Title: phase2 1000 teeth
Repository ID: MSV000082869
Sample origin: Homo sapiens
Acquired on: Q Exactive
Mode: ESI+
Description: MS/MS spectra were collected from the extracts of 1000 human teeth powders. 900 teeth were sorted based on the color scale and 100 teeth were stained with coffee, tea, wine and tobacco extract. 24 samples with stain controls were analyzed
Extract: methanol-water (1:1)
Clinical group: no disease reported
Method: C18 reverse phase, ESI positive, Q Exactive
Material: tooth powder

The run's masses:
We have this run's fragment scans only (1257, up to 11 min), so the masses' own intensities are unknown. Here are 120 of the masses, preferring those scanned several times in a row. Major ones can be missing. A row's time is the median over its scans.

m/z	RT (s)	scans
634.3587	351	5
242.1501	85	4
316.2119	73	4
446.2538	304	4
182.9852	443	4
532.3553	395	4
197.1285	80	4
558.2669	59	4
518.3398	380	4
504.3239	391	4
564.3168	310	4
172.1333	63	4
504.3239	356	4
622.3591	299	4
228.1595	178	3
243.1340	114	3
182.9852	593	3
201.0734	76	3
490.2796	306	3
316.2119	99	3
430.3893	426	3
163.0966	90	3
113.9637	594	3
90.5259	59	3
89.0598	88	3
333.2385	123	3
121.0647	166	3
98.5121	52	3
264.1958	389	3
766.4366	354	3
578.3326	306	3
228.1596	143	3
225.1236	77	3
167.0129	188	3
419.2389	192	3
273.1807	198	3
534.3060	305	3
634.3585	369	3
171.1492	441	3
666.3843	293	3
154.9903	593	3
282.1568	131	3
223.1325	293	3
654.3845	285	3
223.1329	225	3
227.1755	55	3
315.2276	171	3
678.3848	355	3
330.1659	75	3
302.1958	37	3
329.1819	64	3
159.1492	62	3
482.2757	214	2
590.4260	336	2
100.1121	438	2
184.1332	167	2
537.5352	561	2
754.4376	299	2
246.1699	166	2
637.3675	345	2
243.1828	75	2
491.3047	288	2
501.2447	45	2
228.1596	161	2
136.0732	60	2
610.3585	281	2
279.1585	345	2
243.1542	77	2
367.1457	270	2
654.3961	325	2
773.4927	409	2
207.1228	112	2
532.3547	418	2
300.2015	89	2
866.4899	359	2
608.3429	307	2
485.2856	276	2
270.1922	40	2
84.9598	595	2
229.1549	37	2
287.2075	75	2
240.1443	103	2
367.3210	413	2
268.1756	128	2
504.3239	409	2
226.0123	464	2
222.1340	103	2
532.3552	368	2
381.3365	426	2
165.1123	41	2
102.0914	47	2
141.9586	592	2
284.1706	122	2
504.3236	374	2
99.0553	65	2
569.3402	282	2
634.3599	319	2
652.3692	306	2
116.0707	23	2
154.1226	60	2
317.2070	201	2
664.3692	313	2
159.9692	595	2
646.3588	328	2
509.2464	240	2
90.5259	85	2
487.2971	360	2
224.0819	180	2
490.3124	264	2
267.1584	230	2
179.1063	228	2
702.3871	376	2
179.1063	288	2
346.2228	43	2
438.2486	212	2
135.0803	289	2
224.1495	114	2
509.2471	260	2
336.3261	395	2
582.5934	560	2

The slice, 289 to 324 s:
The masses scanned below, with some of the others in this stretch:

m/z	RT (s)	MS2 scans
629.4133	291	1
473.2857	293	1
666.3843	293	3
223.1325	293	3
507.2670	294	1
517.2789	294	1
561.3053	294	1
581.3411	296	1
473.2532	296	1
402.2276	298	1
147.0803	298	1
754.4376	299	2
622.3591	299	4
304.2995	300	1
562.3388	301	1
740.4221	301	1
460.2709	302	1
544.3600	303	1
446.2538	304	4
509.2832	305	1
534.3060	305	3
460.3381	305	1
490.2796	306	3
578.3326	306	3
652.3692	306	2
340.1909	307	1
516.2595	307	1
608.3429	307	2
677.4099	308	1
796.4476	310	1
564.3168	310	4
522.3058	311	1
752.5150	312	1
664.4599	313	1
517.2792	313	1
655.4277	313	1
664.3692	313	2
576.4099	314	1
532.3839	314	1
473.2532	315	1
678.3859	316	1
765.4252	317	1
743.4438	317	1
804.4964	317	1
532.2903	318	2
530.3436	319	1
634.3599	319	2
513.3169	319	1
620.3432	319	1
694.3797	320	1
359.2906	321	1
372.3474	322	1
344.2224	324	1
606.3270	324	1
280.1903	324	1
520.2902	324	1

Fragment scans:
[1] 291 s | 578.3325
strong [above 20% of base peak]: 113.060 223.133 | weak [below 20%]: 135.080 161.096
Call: C31H48NO9+; most likely C31H44O9 as [M+NH4]+. No structure assigned. Estimated probability 0.89. Class: Benzene and substituted derivatives.
Structure candidates for C31H44O9 [M+NH4]+, most likely first:
- C=C(C)C(=O)OCCOCCOCCOCCOc1ccc(C(C)(C)c2ccc(OCCOCCO)cc2)cc1 (in silico) 18%
- none of these 82%
Fragment ions:
- 223.133 C13H19O3+
- 135.080 C9H11O+
- 113.060 C6H9O2+

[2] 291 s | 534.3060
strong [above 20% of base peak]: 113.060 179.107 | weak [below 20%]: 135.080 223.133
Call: C29H44NO8+; most likely C29H40O8 as [M+NH4]+. No structure assigned. Estimated probability 0.88. Class: Benzene and substituted derivatives.
Structure candidates for C29H40O8 [M+NH4]+, most likely first:
- C=C(C)C(=O)OCCOCCOCCOc1ccc(C(C)(C)c2ccc(OCCOCCO)cc2)cc1 (in silico) 15%
- none of these 85%
Fragment ions:
- 223.133 C13H19O3+
- 179.107 C11H15O2+
- 135.080 C9H11O+
- 113.060 C6H9O2+

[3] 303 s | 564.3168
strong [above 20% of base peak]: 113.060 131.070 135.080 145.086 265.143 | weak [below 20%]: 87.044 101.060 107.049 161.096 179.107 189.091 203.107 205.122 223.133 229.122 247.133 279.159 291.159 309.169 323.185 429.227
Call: C30H46NO9+; most likely C30H42O9 as [M+NH4]+. No structure assigned. Estimated probability 0.98.
Fragment ions:
- 323.185 C18H27O5+
- 291.159 C17H23O4+
- 265.143 C15H21O4+
- 247.133 C15H19O3+
- 229.122 C15H17O2+
- 223.133 C13H19O3+
- 205.122 C13H17O2+
- 189.091 C12H13O2+
- 179.107 C11H15O2+
- 161.096 C11H13O+
- 145.086 C7H13O3+
- 135.080 C9H11O+
- 131.070 C6H11O3+
- 113.060 C6H9O2+
- 101.060 C5H9O2+

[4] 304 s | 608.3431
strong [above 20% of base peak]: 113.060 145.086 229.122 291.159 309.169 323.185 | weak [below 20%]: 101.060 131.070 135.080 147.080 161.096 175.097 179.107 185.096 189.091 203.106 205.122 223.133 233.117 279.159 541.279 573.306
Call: C32H50NO10+; most likely C32H46O10 as [M+NH4]+. No structure assigned. Estimated probability 0.95. Class: Benzene and substituted derivatives.
Fragment ions:
- 573.306 C32H45O9+ (loss of H2O + NH3)
- 323.185 C18H27O5+
- 309.169 C17H25O5+
- 291.159 C17H23O4+
- 279.159 C16H23O4+
- 233.117 C14H17O3+
- 229.122 C15H17O2+
- 223.133 C13H19O3+
- 205.122 C13H17O2+
- 203.106 C13H15O2+
- 189.091 C12H13O2+
- 179.107 C11H15O2+
- 175.097 C8H15O4+
- 161.096 C11H13O+
- 147.080 C10H11O+
- 145.086 C7H13O3+
- 135.080 C9H11O+
- 131.070 C6H11O3+
- 113.060 C6H9O2+
- 101.060 C5H9O2+

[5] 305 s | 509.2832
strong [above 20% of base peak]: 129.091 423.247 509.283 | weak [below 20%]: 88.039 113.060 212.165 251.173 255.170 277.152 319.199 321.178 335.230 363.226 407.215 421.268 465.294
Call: C24H42N2NaO8+; most likely C24H42N2O8 as [M+Na]+. No structure assigned. Estimated probability 0.90. Class: Carboxylic acids and derivatives.
Fragment ions:
- 509.283 precursor
- 465.294 C23H42N2NaO6+ (loss of CO2)
- 423.247 C20H36N2NaO6+ (loss of C4H6O2)
- 421.268 C21H38N2NaO5+ (loss of C3H4O3)
- 407.215 C19H32N2NaO6+
- 363.226 C18H32N2NaO4+
- 321.178 C15H26N2NaO4+
- 319.199 C16H28N2NaO3+
- 277.152 C13H22N2NaO3+
- 129.091 C7H13O2+
- 113.060 C6H9O2+

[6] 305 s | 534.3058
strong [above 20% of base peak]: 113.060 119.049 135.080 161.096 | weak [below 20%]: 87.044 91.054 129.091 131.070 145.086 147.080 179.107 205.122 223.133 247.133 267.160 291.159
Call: C29H44NO8+; most likely C29H40O8 as [M+NH4]+. No structure assigned. Estimated probability 0.71.
Fragment ions:
- 291.159 C17H23O4+
- 223.133 C13H19O3+
- 205.122 C13H17O2+
- 179.107 C11H15O2+
- 161.096 C11H13O+
- 135.080 C9H11O+
- 119.049 C8H7O+
- 113.060 C6H9O2+

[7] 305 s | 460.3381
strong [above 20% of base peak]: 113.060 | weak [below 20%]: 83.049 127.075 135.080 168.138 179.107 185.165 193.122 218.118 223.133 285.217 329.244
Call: Formula candidates: C23H46N3O6+ 0.56. If right, neutral C23H45N3O6, [M+H]+. Assuming C23H46N3O6+: fragments: 285.217 C15H29N2O3+, 185.165 C10H21N2O+, 179.107 C11H15O2+, 135.080 C9H11O+, 127.075 C7H11O2+, 113.060 C6H9O2+, 83.049 C5H7O+. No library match.

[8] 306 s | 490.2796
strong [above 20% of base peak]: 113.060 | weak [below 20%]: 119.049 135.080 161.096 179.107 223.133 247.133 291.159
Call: C27H40NO7+; most likely C27H36O7 as [M+NH4]+. No structure assigned. Estimated probability 0.87. Class: Benzene and substituted derivatives.
Fragment ions:
- 247.133 C15H19O3+
- 223.133 C13H19O3+
- 179.107 C11H15O2+
- 161.096 C11H13O+
- 135.080 C9H11O+
- 119.049 C8H7O+
- 113.060 C6H9O2+

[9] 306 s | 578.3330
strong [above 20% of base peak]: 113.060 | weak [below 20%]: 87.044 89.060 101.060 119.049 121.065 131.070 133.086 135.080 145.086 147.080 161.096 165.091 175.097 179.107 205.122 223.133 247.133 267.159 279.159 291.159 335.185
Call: C31H48NO9+; most likely C31H44O9 as [M+NH4]+. No structure assigned. Estimated probability 0.87.
Fragment ions:
- 291.159 C17H23O4+
- 247.133 C15H19O3+
- 223.133 C13H19O3+
- 205.122 C13H17O2+
- 179.107 C11H15O2+
- 161.096 C11H13O+
- 135.080 C9H11O+
- 131.070 C6H11O3+
- 121.065 C8H9O+
- 119.049 C8H7O+
- 113.060 C6H9O2+

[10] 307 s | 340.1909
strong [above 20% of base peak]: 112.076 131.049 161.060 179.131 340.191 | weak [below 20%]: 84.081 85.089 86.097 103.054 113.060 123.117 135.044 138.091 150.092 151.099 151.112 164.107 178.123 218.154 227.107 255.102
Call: Composition C21H26NO3+; not identified further. Estimated probability 0.99. Class: Benzodioxoles.
Fragment ions:
- 340.191 precursor
- 255.102 C16H15O3+ (loss of C5H11N)
- 227.107 C15H15O2+
- 179.131 C11H17NO+•
- 164.107 C10H14NO+
- 161.060 C10H9O2+
- 138.091 C8H12NO+
- 135.044 C8H7O2+
- 131.049 C9H7O+
- 123.117 C9H15+
- 112.076 C6H10NO+
- 103.054 C8H7+
- 86.097 C5H12N+
- 84.081 C5H10N+

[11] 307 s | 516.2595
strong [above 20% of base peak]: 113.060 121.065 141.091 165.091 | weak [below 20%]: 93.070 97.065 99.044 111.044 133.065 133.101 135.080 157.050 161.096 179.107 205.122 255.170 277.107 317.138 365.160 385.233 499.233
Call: Ion formula probably C28H38NO8+. Estimated probability 0.84.
Fragment ions:
- 499.233 C28H35O8+ (loss of NH3)
- 317.138 C18H21O5+
- 205.122 C13H17O2+
- 165.091 C10H13O2+
- 161.096 C11H13O+
- 141.091 C8H13O2+
- 135.080 C9H11O+
- 133.065 C9H9O+
- 121.065 C8H9O+
- 113.060 C6H9O2+
- 93.070 C7H9+

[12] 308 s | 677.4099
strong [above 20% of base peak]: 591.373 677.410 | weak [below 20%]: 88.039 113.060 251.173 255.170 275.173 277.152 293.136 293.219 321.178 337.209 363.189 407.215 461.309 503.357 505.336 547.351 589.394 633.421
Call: Ion formula probably C33H58N4NaO9+. Estimated probability 0.53.
Fragment ions:
- 677.410 precursor
- 633.421 C32H58N4NaO7+ (loss of CO2)
- 255.170 C13H23N2O3+
- 113.060 C6H9O2+

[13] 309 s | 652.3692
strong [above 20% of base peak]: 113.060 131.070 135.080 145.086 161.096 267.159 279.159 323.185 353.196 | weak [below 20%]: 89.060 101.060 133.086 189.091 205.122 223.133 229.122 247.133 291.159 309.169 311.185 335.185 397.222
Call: C34H54NO11+; most likely C34H50O11 as [M+NH4]+. No structure assigned. Estimated probability 0.98. Class: Benzene and substituted derivatives.
Fragment ions:
- 397.222 C21H33O7+
- 353.196 C19H29O6+
- 335.185 C19H27O5+
- 323.185 C18H27O5+
- 311.185 C17H27O5+
- 309.169 C17H25O5+
- 291.159 C17H23O4+
- 279.159 C16H23O4+
- 267.159 C15H23O4+
- 247.133 C15H19O3+
- 229.122 C15H17O2+
- 223.133 C13H19O3+
- 205.122 C13H17O2+
- 161.096 C11H13O+
- 145.086 C7H13O3+
- 135.080 C9H11O+
- 133.086 C6H13O3+
- 131.070 C6H11O3+
- 113.060 C6H9O2+
- 101.060 C5H9O2+
- 89.060 C4H9O2+

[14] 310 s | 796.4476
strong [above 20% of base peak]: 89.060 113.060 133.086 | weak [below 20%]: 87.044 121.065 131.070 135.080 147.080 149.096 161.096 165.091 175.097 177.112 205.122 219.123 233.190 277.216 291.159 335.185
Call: Ion formula probably C41H66NO14+. Estimated probability 0.84.
Fragment ions:
- 291.159 C17H23O4+
- 277.216 C18H29O2+
- 233.190 C16H25O+
- 205.122 C13H17O2+
- 177.112 C8H17O4+
- 175.097 C8H15O4+
- 165.091 C10H13O2+
- 161.096 C11H13O+
- 147.080 C10H11O+
- 135.080 C9H11O+
- 133.086 C6H13O3+
- 131.070 C6H11O3+
- 121.065 C8H9O+
- 113.060 C6H9O2+
- 89.060 C4H9O2+
- 87.044 C4H7O2+

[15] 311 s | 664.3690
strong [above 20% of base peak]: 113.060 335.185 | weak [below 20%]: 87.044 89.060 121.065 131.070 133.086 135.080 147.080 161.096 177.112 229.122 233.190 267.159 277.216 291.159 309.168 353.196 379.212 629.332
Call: C35H54NO11+; most likely C35H50O11 as [M+NH4]+. No structure assigned. Estimated probability 0.85. Class: Benzene and substituted derivatives.
Fragment ions:
- 353.196 C19H29O6+
- 335.185 C19H27O5+
- 291.159 C17H23O4+
- 277.216 C18H29O2+
- 161.096 C11H13O+
- 135.080 C9H11O+
- 133.086 C6H13O3+
- 131.070 C6H11O3+
- 113.060 C6H9O2+
- 89.060 C4H9O2+

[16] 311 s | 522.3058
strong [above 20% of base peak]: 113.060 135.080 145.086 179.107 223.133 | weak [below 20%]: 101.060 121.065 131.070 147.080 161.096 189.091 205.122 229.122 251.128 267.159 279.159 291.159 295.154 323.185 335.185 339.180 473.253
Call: C28H44NO8+; most likely C28H40O8 as [M+NH4]+. No structure assigned. Estimated probability 0.97. Class: Benzene and substituted derivatives.
Fragment ions:
- 473.253 C27H37O7+
- 339.180 C18H27O6+
- 323.185 C18H27O5+
- 279.159 C16H23O4+
- 267.159 C15H23O4+
- 229.122 C15H17O2+
- 223.133 C13H19O3+
- 189.091 C12H13O2+
- 179.107 C11H15O2+
- 161.096 C11H13O+
- 145.086 C7H13O3+
- 135.080 C9H11O+
- 131.070 C6H11O3+
- 113.060 C6H9O2+
- 101.060 C5H9O2+

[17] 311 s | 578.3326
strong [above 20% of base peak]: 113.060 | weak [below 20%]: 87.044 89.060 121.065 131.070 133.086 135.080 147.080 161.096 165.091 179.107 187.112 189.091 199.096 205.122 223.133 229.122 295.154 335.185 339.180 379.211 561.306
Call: C31H48NO9+; most likely C31H44O9 as [M+NH4]+. No structure assigned. Estimated probability 0.88.
Fragment ions:
- 561.306 C31H45O9+ (loss of NH3)
- 335.185 C19H27O5+
- 295.154 C16H23O5+
- 229.122 C15H17O2+
- 223.133 C13H19O3+
- 205.122 C13H17O2+
- 189.091 C12H13O2+
- 161.096 C11H13O+
- 147.080 C10H11O+
- 135.080 C9H11O+
- 121.065 C8H9O+
- 113.060 C6H9O2+

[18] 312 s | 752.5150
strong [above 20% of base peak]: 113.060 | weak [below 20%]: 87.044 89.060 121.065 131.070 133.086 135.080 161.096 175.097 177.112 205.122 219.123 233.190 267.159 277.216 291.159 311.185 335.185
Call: Tentatively CC(C)(C)CC(C)(C)c1ccc(OCCOCCOCCOCCOCCOCCOCCOCCOCCOCCOCCOCCO)cc1 or a related isomer (C38H70O13, [M+NH4]+). Estimated probability 0.51. Class: Benzene and substituted derivatives.
Structure candidates for C38H70O13 [M+NH4]+, most likely first:
- CC(C)(C)CC(C)(C)c1ccc(OCCOCCOCCOCCOCCOCCOCCOCCOCCOCCOCCOCCO)cc1 36%
- CCCCCCCCc1ccc(OCCOCCOCCOCCOCCOCCOCCOCCOCCOCCOCCOCCO)cc1 7%
- none of these 57%
Fragment ions:
- 291.159 C17H23O4+
- 161.096 C11H13O+
- 135.080 C9H11O+
- 133.086 C6H13O3+
- 131.070 C6H11O3+
- 113.060 C6H9O2+
- 89.060 C4H9O2+
- 87.044 C4H7O2+

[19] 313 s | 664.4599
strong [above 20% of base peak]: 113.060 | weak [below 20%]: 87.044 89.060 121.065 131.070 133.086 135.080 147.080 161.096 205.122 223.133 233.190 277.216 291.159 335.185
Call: Ion formula probably C34H66NO11+. This scan alone may not settle the call. Estimated probability 0.70.
Structure candidates for C34H62O11 [M+NH4]+, most likely first:
- Oxtoxynol-10, CC(C)(C)CC(C)(C)c1ccc(OCCOCCOCCOCCOCCOCCOCCOCCOCCOCCO)cc1 18%
- CCCCCCCCc1ccc(OCCOCCOCCOCCOCCOCCOCCOCCOCCOCCO)cc1 6%
- none of these 76%
Fragment ions:
- 291.159 C17H23O4+
- 223.133 C13H19O3+
- 161.096 C11H13O+
- 135.080 C9H11O+
- 133.086 C6H13O3+
- 131.070 C6H11O3+
- 113.060 C6H9O2+
- 89.060 C4H9O2+

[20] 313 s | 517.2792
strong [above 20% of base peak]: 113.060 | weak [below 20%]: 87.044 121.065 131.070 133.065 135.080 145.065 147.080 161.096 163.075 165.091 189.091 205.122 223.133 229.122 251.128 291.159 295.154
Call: C29H41O8+; most likely C29H40O8 as [M+H]+. No structure assigned. Estimated probability 0.80.
Fragment ions:
- 229.122 C15H17O2+
- 189.091 C12H13O2+
- 161.096 C11H13O+
- 135.080 C9H11O+
- 121.065 C8H9O+
- 113.060 C6H9O2+

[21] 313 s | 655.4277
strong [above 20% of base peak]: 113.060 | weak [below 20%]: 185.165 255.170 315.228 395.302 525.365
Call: Formula candidates: C33H59N4O9+ 0.22. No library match.

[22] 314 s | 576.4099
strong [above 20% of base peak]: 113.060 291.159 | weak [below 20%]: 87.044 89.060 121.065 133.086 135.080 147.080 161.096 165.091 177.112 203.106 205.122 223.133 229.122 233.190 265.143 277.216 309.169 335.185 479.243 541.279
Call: Tentatively Anapoe-X-114, CC(C)(C)CC(C)(C)c1ccc(OCCOCCOCCOCCOCCOCCOCCOCCO)cc1 or a related isomer (C30H54O9, [M+NH4]+). Estimated probability 0.51.
Structure candidates for C30H54O9 [M+NH4]+, most likely first:
- Anapoe-X-114, CC(C)(C)CC(C)(C)c1ccc(OCCOCCOCCOCCOCCOCCOCCOCCO)cc1 32%
- CCCCCCCCc1ccccc1OCCOCCOCCOCCOCCOCCOCCOCCO 7%
- CCCCCCCCc1ccc(OCCOCCOCCOCCOCCOCCOCCOCCO)cc1 3%
- none of these 58%
Fragment ions:
- 309.169 C17H25O5+
- 291.159 C17H23O4+
- 265.143 C15H21O4+
- 229.122 C15H17O2+
- 161.096 C11H13O+
- 135.080 C9H11O+
- 133.086 C6H13O3+
- 113.060 C6H9O2+
- 89.060 C4H9O2+

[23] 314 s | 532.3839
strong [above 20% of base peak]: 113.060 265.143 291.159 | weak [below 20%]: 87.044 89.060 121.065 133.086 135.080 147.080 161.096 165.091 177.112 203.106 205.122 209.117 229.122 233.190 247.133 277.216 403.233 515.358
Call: Ion formula probably C28H54NO8+. Estimated probability 0.88.
Structure candidates for C28H50O8 [M+NH4]+, most likely first:
- CC(C)(C)CC(C)(C)c1ccc(OCCOCCOCCOCCOCCOCCOCCO)cc1 20%
- none of these 80%
Fragment ions:
- 515.358 C28H51O8+ (loss of NH3)
- 403.233 C20H35O8+
- 291.159 C17H23O4+
- 277.216 C18H29O2+
- 265.143 C15H21O4+
- 247.133 C15H19O3+
- 233.190 C16H25O+
- 165.091 C10H13O2+
- 161.096 C11H13O+
- 135.080 C9H11O+
- 121.065 C8H9O+
- 113.060 C6H9O2+

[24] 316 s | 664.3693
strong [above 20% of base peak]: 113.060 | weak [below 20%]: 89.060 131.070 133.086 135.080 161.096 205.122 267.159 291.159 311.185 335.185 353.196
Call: C35H54NO11+; most likely C35H50O11 as [M+NH4]+. No structure assigned. Estimated probability 0.85. Class: Benzene and substituted derivatives.
Fragment ions:
- 353.196 C19H29O6+
- 335.185 C19H27O5+
- 291.159 C17H23O4+
- 267.159 C15H23O4+
- 161.096 C11H13O+
- 135.080 C9H11O+
- 131.070 C6H11O3+
- 113.060 C6H9O2+

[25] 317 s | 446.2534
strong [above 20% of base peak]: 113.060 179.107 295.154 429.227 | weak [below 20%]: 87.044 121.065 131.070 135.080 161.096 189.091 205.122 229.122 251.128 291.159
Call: Tentatively C=C(C)C(=O)OCCOCCOc1ccc(C(C)(C)c2ccc(OCCO)cc2)cc1 or a related isomer (C25H32O6, [M+NH4]+). Estimated probability 0.52. Class: Benzene and substituted derivatives.
Structure candidates for C25H32O6 [M+NH4]+, most likely first:
- C=C(C)C(=O)OCCOCCOc1ccc(C(C)(C)c2ccc(OCCO)cc2)cc1 36%
- none of these 64%
Fragment ions:
- 429.227 C25H33O6+ (loss of NH3)
- 295.154 C16H23O5+
- 251.128 C14H19O4+
- 229.122 C15H17O2+
- 189.091 C12H13O2+
- 179.107 C11H15O2+
- 161.096 C11H13O+
- 135.080 C9H11O+
- 121.065 C8H9O+
- 113.060 C6H9O2+

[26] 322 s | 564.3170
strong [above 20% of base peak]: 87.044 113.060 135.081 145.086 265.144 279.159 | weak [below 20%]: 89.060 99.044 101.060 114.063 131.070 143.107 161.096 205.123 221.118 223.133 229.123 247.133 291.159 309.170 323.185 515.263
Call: Ion formula probably C30H46NO9+. Another ion of the same compound would help confirm this. Estimated probability 0.61.
Fragment ions:
- 515.263 C29H39O8+
- 323.185 C18H27O5+
- 309.170 C17H25O5+
- 291.159 C17H23O4+
- 279.159 C16H23O4+
- 265.144 C15H21O4+
- 247.133 C15H19O3+
- 229.123 C15H17O2+
- 223.133 C13H19O3+
- 221.118 C13H17O3+
- 205.123 C13H17O2+
- 161.096 C11H13O+
- 145.086 C7H13O3+
- 143.107 C8H15O2+
- 135.081 C9H11O+
- 131.070 C6H11O3+
- 113.060 C6H9O2+
- 101.060 C5H9O2+
- 99.044 C5H7O2+
- 89.060 C4H9O2+
- 87.044 C4H7O2+

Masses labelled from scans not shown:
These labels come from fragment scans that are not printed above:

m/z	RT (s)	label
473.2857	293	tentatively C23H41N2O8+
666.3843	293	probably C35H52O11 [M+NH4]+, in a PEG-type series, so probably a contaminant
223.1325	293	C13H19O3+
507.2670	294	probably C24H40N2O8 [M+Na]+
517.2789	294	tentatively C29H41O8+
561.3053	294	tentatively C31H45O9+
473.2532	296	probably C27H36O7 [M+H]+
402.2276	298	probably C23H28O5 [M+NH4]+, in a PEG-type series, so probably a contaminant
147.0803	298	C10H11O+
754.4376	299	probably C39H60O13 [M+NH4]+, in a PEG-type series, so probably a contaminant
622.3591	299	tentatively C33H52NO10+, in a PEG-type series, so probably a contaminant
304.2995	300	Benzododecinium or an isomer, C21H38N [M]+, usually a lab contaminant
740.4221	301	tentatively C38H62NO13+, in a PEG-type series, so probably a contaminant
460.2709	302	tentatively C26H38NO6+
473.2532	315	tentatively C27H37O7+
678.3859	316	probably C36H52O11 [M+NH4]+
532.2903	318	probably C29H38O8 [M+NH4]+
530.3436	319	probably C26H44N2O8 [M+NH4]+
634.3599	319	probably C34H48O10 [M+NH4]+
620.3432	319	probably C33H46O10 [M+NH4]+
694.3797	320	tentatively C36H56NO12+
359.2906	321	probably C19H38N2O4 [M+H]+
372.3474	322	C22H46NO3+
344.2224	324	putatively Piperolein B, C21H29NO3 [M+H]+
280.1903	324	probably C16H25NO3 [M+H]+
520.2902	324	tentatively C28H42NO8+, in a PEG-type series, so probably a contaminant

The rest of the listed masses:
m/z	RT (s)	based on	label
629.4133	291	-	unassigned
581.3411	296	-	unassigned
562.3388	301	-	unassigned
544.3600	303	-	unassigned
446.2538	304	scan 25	tentatively C=C(C)C(=O)OCCOCCOc1ccc(C(C)(C)c2ccc(OCCO)cc2)cc1 or an isomer, C25H32O6 [M+NH4]+, though it lies in a PEG-type series
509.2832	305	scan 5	probably C24H42N2O8 [M+Na]+
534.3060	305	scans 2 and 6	probably C29H40O8 [M+NH4]+, in a PEG-type series, so probably a contaminant
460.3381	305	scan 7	unassigned
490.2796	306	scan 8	probably C27H36O7 [M+NH4]+, in a PEG-type series, so probably a contaminant
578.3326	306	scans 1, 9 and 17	probably C31H44O9 [M+NH4]+, in a PEG-type series, so probably a contaminant
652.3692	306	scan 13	probably C34H50O11 [M+NH4]+, in a PEG-type series, so probably a contaminant
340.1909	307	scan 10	C21H26NO3+
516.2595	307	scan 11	tentatively C28H38NO8+
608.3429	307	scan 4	probably C32H46O10 [M+NH4]+, in a PEG-type series, so probably a contaminant
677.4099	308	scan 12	tentatively C33H58N4NaO9+
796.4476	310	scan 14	tentatively C41H66NO14+
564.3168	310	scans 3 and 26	probably C30H42O9 [M+NH4]+, in a PEG-type series, so probably a contaminant
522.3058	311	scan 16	probably C28H40O8 [M+NH4]+
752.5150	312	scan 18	tentatively CC(C)(C)CC(C)(C)c1ccc(OCCOCCOCCOCCOCCOCCOCCOCCOCCOCCOCCOCCO)cc1 or an isomer, C38H70O13 [M+NH4]+, usually a lab contaminant
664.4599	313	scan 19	tentatively C34H66NO11+
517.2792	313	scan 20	probably C29H40O8 [M+H]+
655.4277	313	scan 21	unassigned
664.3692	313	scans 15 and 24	probably C35H50O11 [M+NH4]+
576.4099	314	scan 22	tentatively Anapoe-X-114 or an isomer, C30H54O9 [M+NH4]+, usually a lab contaminant
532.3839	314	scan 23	tentatively C28H54NO8+
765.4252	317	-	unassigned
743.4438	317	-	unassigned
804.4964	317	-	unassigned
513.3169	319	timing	probably [M+H]+ of the molecule that gives 530.3436 (C26H44N2O8)
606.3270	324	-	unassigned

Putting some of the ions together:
- At 319 s, 2 masses probably come from one molecule, C26H44N2O8: 530.3436 [M+NH4]+ and 513.3169 [M+H]+.